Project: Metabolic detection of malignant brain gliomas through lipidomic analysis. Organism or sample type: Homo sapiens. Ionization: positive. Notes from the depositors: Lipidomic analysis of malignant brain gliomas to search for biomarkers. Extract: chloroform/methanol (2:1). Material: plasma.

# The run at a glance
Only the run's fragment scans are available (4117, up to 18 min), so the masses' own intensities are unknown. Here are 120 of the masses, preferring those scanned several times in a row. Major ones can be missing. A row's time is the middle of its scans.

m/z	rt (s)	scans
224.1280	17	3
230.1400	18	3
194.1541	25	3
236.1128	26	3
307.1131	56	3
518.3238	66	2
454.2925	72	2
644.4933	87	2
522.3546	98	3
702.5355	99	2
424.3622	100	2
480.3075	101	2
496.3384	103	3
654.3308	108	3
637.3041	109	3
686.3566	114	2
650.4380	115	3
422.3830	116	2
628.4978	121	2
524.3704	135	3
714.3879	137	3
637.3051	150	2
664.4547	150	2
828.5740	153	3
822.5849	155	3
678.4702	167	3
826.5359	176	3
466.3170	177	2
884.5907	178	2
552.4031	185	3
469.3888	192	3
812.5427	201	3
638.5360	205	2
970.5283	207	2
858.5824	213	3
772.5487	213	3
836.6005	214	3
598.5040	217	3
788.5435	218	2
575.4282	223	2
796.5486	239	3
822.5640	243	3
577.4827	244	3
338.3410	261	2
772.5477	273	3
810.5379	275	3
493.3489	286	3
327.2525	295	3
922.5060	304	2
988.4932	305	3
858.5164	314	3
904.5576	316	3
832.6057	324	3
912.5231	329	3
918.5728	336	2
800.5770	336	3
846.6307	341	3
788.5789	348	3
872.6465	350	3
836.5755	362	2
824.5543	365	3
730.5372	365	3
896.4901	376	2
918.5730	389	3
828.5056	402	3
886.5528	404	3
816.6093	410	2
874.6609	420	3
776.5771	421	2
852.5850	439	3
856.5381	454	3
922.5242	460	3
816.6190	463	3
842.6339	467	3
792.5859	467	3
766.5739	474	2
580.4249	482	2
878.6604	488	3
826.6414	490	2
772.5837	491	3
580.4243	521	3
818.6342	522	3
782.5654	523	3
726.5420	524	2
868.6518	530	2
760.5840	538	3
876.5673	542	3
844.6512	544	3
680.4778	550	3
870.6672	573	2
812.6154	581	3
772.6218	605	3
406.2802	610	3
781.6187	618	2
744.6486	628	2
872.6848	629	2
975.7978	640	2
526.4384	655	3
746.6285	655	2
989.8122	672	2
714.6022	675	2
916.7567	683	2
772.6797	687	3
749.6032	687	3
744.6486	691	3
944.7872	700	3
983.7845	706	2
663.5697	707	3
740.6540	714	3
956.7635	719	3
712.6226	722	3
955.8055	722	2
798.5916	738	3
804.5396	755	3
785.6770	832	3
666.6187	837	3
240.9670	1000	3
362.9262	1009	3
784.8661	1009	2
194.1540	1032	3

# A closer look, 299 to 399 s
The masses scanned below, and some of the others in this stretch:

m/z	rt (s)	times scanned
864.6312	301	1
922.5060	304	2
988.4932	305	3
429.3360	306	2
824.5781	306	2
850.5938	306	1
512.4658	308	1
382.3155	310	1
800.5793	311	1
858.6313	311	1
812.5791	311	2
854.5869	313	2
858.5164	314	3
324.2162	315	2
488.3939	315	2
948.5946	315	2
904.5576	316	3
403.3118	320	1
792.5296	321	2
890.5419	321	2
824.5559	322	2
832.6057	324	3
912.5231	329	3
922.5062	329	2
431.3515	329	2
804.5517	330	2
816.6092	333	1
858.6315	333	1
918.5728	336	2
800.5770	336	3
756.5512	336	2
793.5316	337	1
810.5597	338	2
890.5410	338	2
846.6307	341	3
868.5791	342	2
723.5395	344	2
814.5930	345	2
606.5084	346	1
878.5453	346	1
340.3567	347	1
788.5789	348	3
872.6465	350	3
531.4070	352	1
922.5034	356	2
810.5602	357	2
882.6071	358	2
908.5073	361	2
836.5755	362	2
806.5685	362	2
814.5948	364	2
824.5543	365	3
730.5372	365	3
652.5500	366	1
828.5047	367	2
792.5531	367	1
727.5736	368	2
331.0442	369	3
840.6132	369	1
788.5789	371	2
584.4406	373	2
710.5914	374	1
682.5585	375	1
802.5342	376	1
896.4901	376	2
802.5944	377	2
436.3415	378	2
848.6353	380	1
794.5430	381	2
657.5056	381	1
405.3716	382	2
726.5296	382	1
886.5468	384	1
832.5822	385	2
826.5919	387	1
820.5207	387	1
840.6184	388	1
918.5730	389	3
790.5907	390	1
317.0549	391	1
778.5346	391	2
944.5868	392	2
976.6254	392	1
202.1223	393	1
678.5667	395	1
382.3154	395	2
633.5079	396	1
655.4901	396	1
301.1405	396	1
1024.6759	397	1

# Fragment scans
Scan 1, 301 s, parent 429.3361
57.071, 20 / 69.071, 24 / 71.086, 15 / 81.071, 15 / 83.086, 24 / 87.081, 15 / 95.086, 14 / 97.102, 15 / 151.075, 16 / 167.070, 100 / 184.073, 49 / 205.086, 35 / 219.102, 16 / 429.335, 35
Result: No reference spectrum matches. Formula: undetermined. Low-mass fragments fit 97.102 C7H13+, 95.086 C7H11+, 87.081 C5H11O+, 83.086 C6H11+, 81.071 C6H9+, 71.086 C5H11+, 69.071 C5H9+, 57.071 C4H9+.

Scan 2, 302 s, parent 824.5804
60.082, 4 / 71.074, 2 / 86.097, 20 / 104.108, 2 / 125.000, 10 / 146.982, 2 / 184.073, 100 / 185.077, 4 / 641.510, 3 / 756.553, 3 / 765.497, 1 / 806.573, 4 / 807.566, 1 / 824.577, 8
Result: Best ion formula, uncertain: C44H84NNaO9P+. This ion alone may not settle the call. Estimated probability 0.87.
Peak formulas, by exact mass:
824.577 C44H84NNaO9P+ precursor
86.097 C5H12N+
60.082 C3H10N+

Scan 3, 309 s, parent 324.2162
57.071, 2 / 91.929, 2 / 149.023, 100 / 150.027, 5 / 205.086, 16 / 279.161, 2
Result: [M+NH4]+ of C18H26O4; a weak lead is 2-O-(3-methylbutyl) 1-O-pentyl benzene-1,2-dicarboxylate, CCCCCOC(=O)c1ccccc1C(=O)OCCC(C)C or something close to it. Estimated probability 0.51.
Peak formulas, by exact mass:
149.023 C8H5O3+

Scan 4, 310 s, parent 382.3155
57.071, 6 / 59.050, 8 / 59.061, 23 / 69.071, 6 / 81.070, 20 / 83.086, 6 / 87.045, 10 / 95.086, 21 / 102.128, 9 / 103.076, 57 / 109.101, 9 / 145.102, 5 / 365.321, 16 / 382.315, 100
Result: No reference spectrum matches. Formula: undetermined. Low-mass fragments fit 145.102 C11H13+, 109.101 C8H13+, 103.076 C5H11O2+, 102.128 C6H16N+, 95.086 C7H11+, 87.045 C4H7O2+, 83.086 C6H11+, 81.070 C6H9+, 69.071 C5H9+, 59.061 C2H7N2+, 59.050 C3H7O+, 57.071 C4H9+.

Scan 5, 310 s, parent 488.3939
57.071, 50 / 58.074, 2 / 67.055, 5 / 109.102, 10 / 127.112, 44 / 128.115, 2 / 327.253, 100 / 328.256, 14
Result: Best ion formula, uncertain: C27H54NO6+.
Peak formulas, by exact mass:
327.253 C19H35O4+
127.112 C8H15O+
109.102 C8H13+
67.055 C5H7+
57.071 C4H9+

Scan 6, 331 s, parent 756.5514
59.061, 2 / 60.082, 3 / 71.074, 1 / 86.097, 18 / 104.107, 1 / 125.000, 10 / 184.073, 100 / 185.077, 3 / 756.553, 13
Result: phosphatidylcholine; PC 34:3; C42H78NO8P; [M+H]+.
Peak formulas, by exact mass:
756.553 C42H79NO8P+ precursor
125.000 C2H6O4P+
86.097 C5H12N+

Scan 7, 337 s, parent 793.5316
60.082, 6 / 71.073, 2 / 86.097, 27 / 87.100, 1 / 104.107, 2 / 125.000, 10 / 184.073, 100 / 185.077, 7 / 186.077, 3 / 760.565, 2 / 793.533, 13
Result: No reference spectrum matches. Formula: undetermined. Low-mass fragments fit 86.097 C5H12N+, 60.082 C3H10N+.

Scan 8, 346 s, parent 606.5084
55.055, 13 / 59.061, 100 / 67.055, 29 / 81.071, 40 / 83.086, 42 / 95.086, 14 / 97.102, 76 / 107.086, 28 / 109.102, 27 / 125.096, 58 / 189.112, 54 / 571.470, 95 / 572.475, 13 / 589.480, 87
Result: Best ion formula, uncertain: C37H68NO5+. Estimated probability 0.53.
Peak formulas, by exact mass:
189.112 C9H17O4+
125.096 C8H13O+
109.102 C8H13+
107.086 C8H11+
97.102 C7H13+
95.086 C7H11+
83.086 C6H11+
81.071 C6H9+
67.055 C5H7+
55.055 C4H7+

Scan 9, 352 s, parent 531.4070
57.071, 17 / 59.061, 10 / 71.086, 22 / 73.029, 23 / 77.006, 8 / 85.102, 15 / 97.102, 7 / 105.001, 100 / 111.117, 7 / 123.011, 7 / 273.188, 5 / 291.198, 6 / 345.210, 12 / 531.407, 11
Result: [M+H]+ of C30H58O5S; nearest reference C(CSCCC(=O)OCCCCCCCCCCCC)C(=O)OCCCCCCC(O)CCCCC, or a close isomer. The spectrum does not place double bonds or branches.
Peak formulas, by exact mass:
531.407 C30H59O5S+ precursor
345.210 C18H33O4S+
291.198 C15H31O3S+
273.188 C15H29O2S+
123.011 C3H7O3S+
111.117 C8H15+
105.001 C3H5O2S+
97.102 C7H13+
85.102 C6H13+
77.006 C2H5OS+
73.029 C3H5O2+
71.086 C5H11+

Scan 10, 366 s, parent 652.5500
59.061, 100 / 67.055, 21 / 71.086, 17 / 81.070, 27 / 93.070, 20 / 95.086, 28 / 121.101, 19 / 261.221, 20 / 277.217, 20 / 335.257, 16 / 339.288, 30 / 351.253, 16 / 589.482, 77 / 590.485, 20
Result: Composition C39H74NO6+; not identified further. Estimated probability 0.99.
Peak formulas, by exact mass:
589.482 C37H65O5+
351.253 C21H35O4+
277.217 C18H29O2+
121.101 C9H13+
95.086 C7H11+
93.070 C7H9+
81.070 C6H9+
71.086 C5H11+
67.055 C5H7+

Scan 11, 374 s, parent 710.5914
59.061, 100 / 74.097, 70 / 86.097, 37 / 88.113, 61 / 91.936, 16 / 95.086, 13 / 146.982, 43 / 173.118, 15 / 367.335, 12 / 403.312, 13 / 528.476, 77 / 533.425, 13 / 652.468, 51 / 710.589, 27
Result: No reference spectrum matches. Formula: undetermined. Low-mass fragments fit 95.086 C7H11+, 88.113 C5H14N+, 86.097 C5H12N+, 74.097 C4H12N+, 59.061 C2H7N2+.

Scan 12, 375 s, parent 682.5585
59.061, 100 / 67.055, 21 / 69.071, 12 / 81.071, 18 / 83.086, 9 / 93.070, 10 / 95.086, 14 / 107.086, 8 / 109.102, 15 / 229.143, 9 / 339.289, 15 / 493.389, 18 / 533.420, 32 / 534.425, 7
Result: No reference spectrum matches. Formula: undetermined. Low-mass fragments fit 109.102 C8H13+, 107.086 C8H11+, 95.086 C7H11+, 93.070 C7H9+, 83.086 C6H11+, 81.071 C6H9+, 69.071 C5H9+, 67.055 C5H7+, 59.061 C2H7N2+.

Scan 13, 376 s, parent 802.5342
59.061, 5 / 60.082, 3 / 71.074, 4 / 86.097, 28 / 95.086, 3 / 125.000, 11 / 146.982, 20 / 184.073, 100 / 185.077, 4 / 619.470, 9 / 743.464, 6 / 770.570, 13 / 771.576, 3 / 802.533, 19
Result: Best ion formula, uncertain: C44H78NNaO8P+. Estimated probability 0.87.
Peak formulas, by exact mass:
802.533 C44H78NNaO8P+ precursor
743.464 C41H69NaO8P+
146.982 C2H5NaO4P+
86.097 C5H12N+

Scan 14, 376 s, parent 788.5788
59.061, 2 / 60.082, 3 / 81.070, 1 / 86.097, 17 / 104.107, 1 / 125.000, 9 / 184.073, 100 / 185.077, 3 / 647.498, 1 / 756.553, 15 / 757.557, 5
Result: Best ion formula, uncertain: C43H83NO9P+.
Peak formulas, by exact mass:
756.553 C42H79NO8P+
125.000 C2H6O4P+
86.097 C5H12N+

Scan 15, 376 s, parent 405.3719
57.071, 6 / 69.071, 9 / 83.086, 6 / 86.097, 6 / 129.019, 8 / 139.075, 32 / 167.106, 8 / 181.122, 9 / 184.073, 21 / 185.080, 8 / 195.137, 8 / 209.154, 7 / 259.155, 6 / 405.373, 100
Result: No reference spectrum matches. Formula: undetermined. Low-mass fragments fit 86.097 C5H12N+, 83.086 C6H11+, 69.071 C5H9+, 57.071 C4H9+.

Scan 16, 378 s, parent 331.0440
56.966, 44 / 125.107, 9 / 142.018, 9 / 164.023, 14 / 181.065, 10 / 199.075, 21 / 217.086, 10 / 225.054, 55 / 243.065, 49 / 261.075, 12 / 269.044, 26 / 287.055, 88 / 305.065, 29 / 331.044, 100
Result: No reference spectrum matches. Formula: undetermined. Mass differences fit CO2 to 287.055. Low-mass fragments fit 125.107 C7H13N2+.

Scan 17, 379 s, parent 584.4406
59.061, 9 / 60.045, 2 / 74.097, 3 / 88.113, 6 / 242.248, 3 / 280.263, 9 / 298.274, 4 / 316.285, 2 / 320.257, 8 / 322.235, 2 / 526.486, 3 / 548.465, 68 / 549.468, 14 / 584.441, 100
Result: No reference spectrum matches. Formula: undetermined. Mass differences fit HCl to 548.465. Low-mass fragments fit 88.113 C5H14N+, 59.061 C2H7N2+.

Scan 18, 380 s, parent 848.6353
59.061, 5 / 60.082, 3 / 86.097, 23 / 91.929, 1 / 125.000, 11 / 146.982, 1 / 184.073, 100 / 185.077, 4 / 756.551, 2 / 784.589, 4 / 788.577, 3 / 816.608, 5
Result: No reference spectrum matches. Formula: undetermined. Low-mass fragments fit 86.097 C5H12N+, 59.061 C2H7N2+.

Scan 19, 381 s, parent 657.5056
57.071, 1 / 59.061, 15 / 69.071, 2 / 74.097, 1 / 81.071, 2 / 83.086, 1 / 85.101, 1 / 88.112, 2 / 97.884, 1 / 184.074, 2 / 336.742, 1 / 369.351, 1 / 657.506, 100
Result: Best ion formula, uncertain: C39H70NaO6+. This ion alone may not settle the call.

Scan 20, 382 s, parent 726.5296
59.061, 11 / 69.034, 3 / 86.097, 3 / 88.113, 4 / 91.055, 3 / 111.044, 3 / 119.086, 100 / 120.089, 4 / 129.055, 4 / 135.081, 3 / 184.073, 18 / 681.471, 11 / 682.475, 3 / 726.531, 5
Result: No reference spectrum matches. Formula: undetermined. Low-mass fragments fit 119.086 C9H11+, 59.061 C2H7N2+.

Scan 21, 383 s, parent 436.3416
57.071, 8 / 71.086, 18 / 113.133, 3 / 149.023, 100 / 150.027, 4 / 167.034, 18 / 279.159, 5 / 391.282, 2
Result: Ion C26H46NO4+, likely [M+NH4]+ of C26H42O4; structure open. Estimated probability 0.93.
Peak formulas, by exact mass:
279.159 C16H23O4+
167.034 C8H7O4+
149.023 C8H5O3+
71.086 C5H11+
57.071 C4H9+
Possible structures for C26H42O4 [M+NH4]+ (probability):
11% Dinonyl phthalate, CCCCCCCCCOC(=O)c1ccccc1C(=O)OCCCCCCCCC
5% Octyl decyl phthalate, CCCCCCCCCCOC(=O)c1ccccc1C(=O)OCCCCCCCC
4% 1-O-heptyl 2-O-undecyl benzene-1,2-dicarboxylate, CCCCCCCCCCCOC(=O)c1ccccc1C(=O)OCCCCCCC
3% bis(2-ethylheptyl) benzene-1,2-dicarboxylate, CCCCCC(CC)COC(=O)c1ccccc1C(=O)OCC(CC)CCCCC
77% not listed

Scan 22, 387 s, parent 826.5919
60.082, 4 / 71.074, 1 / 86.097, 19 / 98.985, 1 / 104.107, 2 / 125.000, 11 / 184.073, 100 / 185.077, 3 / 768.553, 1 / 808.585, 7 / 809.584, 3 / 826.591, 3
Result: Ion C46H85NO9P+, likely [M+H]+ of C46H84NO9P; structure open. Estimated probability 0.87. Likely class: Glycerophospholipids.
Peak formulas, by exact mass:
826.591 C46H85NO9P+ precursor
808.585 C46H83NO8P+
125.000 C2H6O4P+
86.097 C5H12N+

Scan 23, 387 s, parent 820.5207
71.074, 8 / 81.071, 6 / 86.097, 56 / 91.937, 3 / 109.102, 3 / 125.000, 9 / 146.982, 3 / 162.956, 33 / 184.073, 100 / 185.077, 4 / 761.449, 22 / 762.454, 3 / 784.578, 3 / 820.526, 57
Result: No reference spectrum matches. Formula: undetermined. Mass differences fit C3H9N to 761.449. Low-mass fragments fit 86.097 C5H12N+, 81.071 C6H9+.

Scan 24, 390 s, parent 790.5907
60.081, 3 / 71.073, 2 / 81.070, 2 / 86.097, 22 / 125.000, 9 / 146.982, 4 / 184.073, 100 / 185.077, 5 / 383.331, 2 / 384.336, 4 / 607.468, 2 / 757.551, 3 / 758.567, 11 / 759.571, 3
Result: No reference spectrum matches. Formula: undetermined. Mass differences fit CH4O to 758.567. Low-mass fragments fit 86.097 C5H12N+.

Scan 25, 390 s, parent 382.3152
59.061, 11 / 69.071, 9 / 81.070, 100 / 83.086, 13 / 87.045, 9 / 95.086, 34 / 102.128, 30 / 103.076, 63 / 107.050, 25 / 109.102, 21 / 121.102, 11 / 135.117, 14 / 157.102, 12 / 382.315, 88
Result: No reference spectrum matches. Formula: undetermined. Low-mass fragments fit 157.102 C12H13+, 135.117 C10H15+, 121.102 C9H13+, 109.102 C8H13+, 107.050 C7H7O+, 102.128 C6H16N+, 95.086 C7H11+, 87.045 C4H7O2+, 83.086 C6H11+, 81.070 C6H9+, 69.071 C5H9+, 59.061 C2H7N2+.

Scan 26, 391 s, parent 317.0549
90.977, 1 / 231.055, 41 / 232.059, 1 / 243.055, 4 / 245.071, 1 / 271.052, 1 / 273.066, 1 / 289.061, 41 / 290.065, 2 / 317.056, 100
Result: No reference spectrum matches. Tentative formulas, best first: C10H13N4O6S+ 0.73. The first would be C10H12N4O6S as [M+H]+. Assuming C10H13N4O6S+: peaks explained: 289.061 C9H13N4O5S+, 243.055 C8H11N4O3S+, 231.055 C7H11N4O3S+. Mass differences fit CO to 289.061, C3H2O3 to 231.055.

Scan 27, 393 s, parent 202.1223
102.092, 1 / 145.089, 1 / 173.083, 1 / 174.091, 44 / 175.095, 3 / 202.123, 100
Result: [M+H]+ of C13H15NO; best candidate, uncertain: 6-ethoxy-2,4-dimethylquinoline, CCOc1ccc2nc(C)cc(C)c2c1. Estimated probability 0.67.
Peak formulas, by exact mass:
202.123 C13H16NO+ precursor
174.091 C11H12NO+
Possible structures for C13H15NO [M+H]+ (probability):
67% 6-ethoxy-2,4-dimethylquinoline, CCOc1ccc2nc(C)cc(C)c2c1
33% not listed

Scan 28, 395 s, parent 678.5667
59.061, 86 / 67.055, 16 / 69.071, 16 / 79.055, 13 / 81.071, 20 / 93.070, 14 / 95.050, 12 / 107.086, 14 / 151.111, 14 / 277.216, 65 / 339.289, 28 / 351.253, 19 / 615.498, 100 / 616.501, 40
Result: Best ion formula, uncertain: C41H76NO6+.
Peak formulas, by exact mass:
615.498 C39H67O5+
351.253 C21H35O4+
339.289 C21H39O3+
277.216 C18H29O2+
151.111 C10H15O+
107.086 C8H11+
95.050 C6H7O+
93.070 C7H9+
81.071 C6H9+
79.055 C6H7+
69.071 C5H9+
67.055 C5H7+

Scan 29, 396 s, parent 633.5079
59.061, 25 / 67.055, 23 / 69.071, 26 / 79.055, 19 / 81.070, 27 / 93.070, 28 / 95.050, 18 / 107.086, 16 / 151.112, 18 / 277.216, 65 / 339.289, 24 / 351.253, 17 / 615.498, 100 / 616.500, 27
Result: Best ion formula, uncertain: C39H69O6+.
Peak formulas, by exact mass:
615.498 C39H67O5+
351.253 C21H35O4+
339.289 C21H39O3+
277.216 C18H29O2+
151.112 C10H15O+
107.086 C8H11+
95.050 C6H7O+
93.070 C7H9+
81.070 C6H9+
79.055 C6H7+
69.071 C5H9+
67.055 C5H7+

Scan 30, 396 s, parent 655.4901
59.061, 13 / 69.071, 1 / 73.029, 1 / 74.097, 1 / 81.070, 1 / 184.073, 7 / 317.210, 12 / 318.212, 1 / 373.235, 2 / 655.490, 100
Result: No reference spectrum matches. Formula: undetermined. Low-mass fragments fit 81.070 C6H9+, 74.097 C4H12N+, 73.029 C3H5O2+, 69.071 C5H9+, 59.061 C2H7N2+.

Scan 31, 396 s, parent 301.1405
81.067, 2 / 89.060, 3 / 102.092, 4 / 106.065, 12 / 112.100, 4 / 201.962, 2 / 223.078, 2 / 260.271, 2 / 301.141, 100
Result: Best ion formula, uncertain: C16H22NaO4+. May be an in-source fragment.

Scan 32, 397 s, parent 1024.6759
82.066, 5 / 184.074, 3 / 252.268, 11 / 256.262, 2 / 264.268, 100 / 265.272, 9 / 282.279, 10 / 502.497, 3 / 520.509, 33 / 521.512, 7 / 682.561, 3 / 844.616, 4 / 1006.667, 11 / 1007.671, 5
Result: Ion C52H98NO18+, likely [M+H]+ of C52H97NO18; structure open. Estimated probability 0.98. Likely class: Sphingolipids.
Peak formulas, by exact mass:
1006.667 C52H96NO17+
844.616 C46H86NO12+
282.279 C18H36NO+
264.268 C18H34N+
252.268 C17H34N+
82.066 C5H8N+
Possible structures for C52H97NO18 [M+H]+ (probability):
29% CCCCCCCCCCCCCC=CC(O)C(COC1OC(CO)C(OC2OC(CO)C(OC3OC(CO)C(O)C(O)C3O)C(O)C2O)C(O)C1O)NC(=O)CCCCCCCCCCCCCCC
9% iGb3Cer d18:1/16:0, CCCCCCCCCCCCCC=CC(O)C(COC1OC(CO)C(OC2OC(CO)C(O)C(OC3OC(CO)C(O)C(O)C3O)C2O)C(O)C1O)NC(=O)CCCCCCCCCCCCCCC
5% CCCCCCCCCCCCCC=CC(O)C(COC1OC(COC2OC(COC3OC(CO)C(O)C(O)C3O)C(O)C(O)C2O)C(O)C(O)C1O)NC(=O)CCCCCCCCCCCCCCC
57% not listed

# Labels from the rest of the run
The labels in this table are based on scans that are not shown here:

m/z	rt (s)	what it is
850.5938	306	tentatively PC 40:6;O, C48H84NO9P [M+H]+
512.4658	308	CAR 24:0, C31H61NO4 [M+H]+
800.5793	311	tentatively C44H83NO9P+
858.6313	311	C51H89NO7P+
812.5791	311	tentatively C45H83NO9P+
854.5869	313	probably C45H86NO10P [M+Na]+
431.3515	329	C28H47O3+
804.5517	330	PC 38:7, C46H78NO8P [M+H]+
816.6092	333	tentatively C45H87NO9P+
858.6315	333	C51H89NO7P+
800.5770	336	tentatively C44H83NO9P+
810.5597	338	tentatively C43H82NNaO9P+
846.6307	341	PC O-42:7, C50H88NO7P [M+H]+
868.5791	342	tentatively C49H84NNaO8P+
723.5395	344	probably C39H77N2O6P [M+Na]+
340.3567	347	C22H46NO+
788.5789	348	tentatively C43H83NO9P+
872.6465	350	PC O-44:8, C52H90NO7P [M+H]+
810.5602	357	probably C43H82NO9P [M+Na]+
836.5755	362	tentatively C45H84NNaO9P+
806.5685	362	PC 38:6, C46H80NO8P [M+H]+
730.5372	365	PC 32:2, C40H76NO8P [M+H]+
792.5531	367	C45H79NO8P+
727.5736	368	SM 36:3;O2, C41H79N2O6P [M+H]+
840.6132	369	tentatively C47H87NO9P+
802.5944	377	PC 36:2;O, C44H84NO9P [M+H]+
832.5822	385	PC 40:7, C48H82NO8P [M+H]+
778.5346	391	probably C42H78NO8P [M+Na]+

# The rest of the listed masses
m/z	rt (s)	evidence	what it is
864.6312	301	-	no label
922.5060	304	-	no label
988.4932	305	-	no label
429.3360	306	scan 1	no label
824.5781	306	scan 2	tentatively C44H84NNaO9P+
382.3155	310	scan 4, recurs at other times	no label (perhaps background, or a peak's tail)
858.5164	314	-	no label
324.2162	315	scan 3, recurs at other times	tentatively 2-O-(3-methylbutyl) 1-O-pentyl benzene-1,2-dicarboxylate or an isomer, C18H26O4 [M+NH4]+, usually a lab contaminant (perhaps background, or a peak's tail)
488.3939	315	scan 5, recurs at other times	tentatively C27H54NO6+ (perhaps background, or a peak's tail)
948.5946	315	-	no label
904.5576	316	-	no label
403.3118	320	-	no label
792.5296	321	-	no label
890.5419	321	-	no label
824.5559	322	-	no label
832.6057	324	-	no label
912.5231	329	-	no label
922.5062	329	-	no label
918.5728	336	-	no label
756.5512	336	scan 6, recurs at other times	PC 34:3, C42H78NO8P [M+H]+ (perhaps background, or a peak's tail)
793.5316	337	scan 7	no label
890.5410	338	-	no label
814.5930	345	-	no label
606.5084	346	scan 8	tentatively C37H68NO5+
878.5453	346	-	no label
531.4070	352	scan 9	tentatively CCCCCCCCCCCCOC(=O)CCSCCC(=O)OCCCCCCC(O)CCCCC or an isomer, C30H58O5S [M+H]+, usually a lab contaminant
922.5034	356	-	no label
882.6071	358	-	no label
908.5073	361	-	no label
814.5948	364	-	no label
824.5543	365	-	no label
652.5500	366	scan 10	C39H74NO6+
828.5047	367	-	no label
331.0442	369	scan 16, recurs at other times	no label (perhaps background, or a peak's tail)
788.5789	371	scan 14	tentatively C43H83NO9P+
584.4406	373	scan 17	no label
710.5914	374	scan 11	no label
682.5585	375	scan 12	no label
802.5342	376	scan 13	tentatively C44H78NNaO8P+
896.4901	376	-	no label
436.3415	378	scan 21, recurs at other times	probably C26H42O4 [M+NH4]+ (perhaps background, or a peak's tail)
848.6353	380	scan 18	no label
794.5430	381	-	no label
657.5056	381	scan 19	tentatively C39H70NaO6+
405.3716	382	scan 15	no label
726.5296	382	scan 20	no label
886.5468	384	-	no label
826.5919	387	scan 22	probably C46H84NO9P [M+H]+
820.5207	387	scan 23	no label
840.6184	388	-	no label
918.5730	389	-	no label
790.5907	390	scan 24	no label
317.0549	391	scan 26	no label
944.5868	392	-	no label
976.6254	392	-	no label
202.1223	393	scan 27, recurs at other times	tentatively 6-ethoxy-2,4-dimethylquinoline, C13H15NO [M+H]+ (perhaps background, or a peak's tail)
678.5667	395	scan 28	tentatively C41H76NO6+
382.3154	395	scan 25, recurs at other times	no label (perhaps background, or a peak's tail)
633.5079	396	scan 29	tentatively C39H69O6+
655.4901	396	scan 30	no label
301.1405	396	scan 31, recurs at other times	tentatively C16H22NaO4+ (perhaps background, or a peak's tail)
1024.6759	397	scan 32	probably C52H97NO18 [M+H]+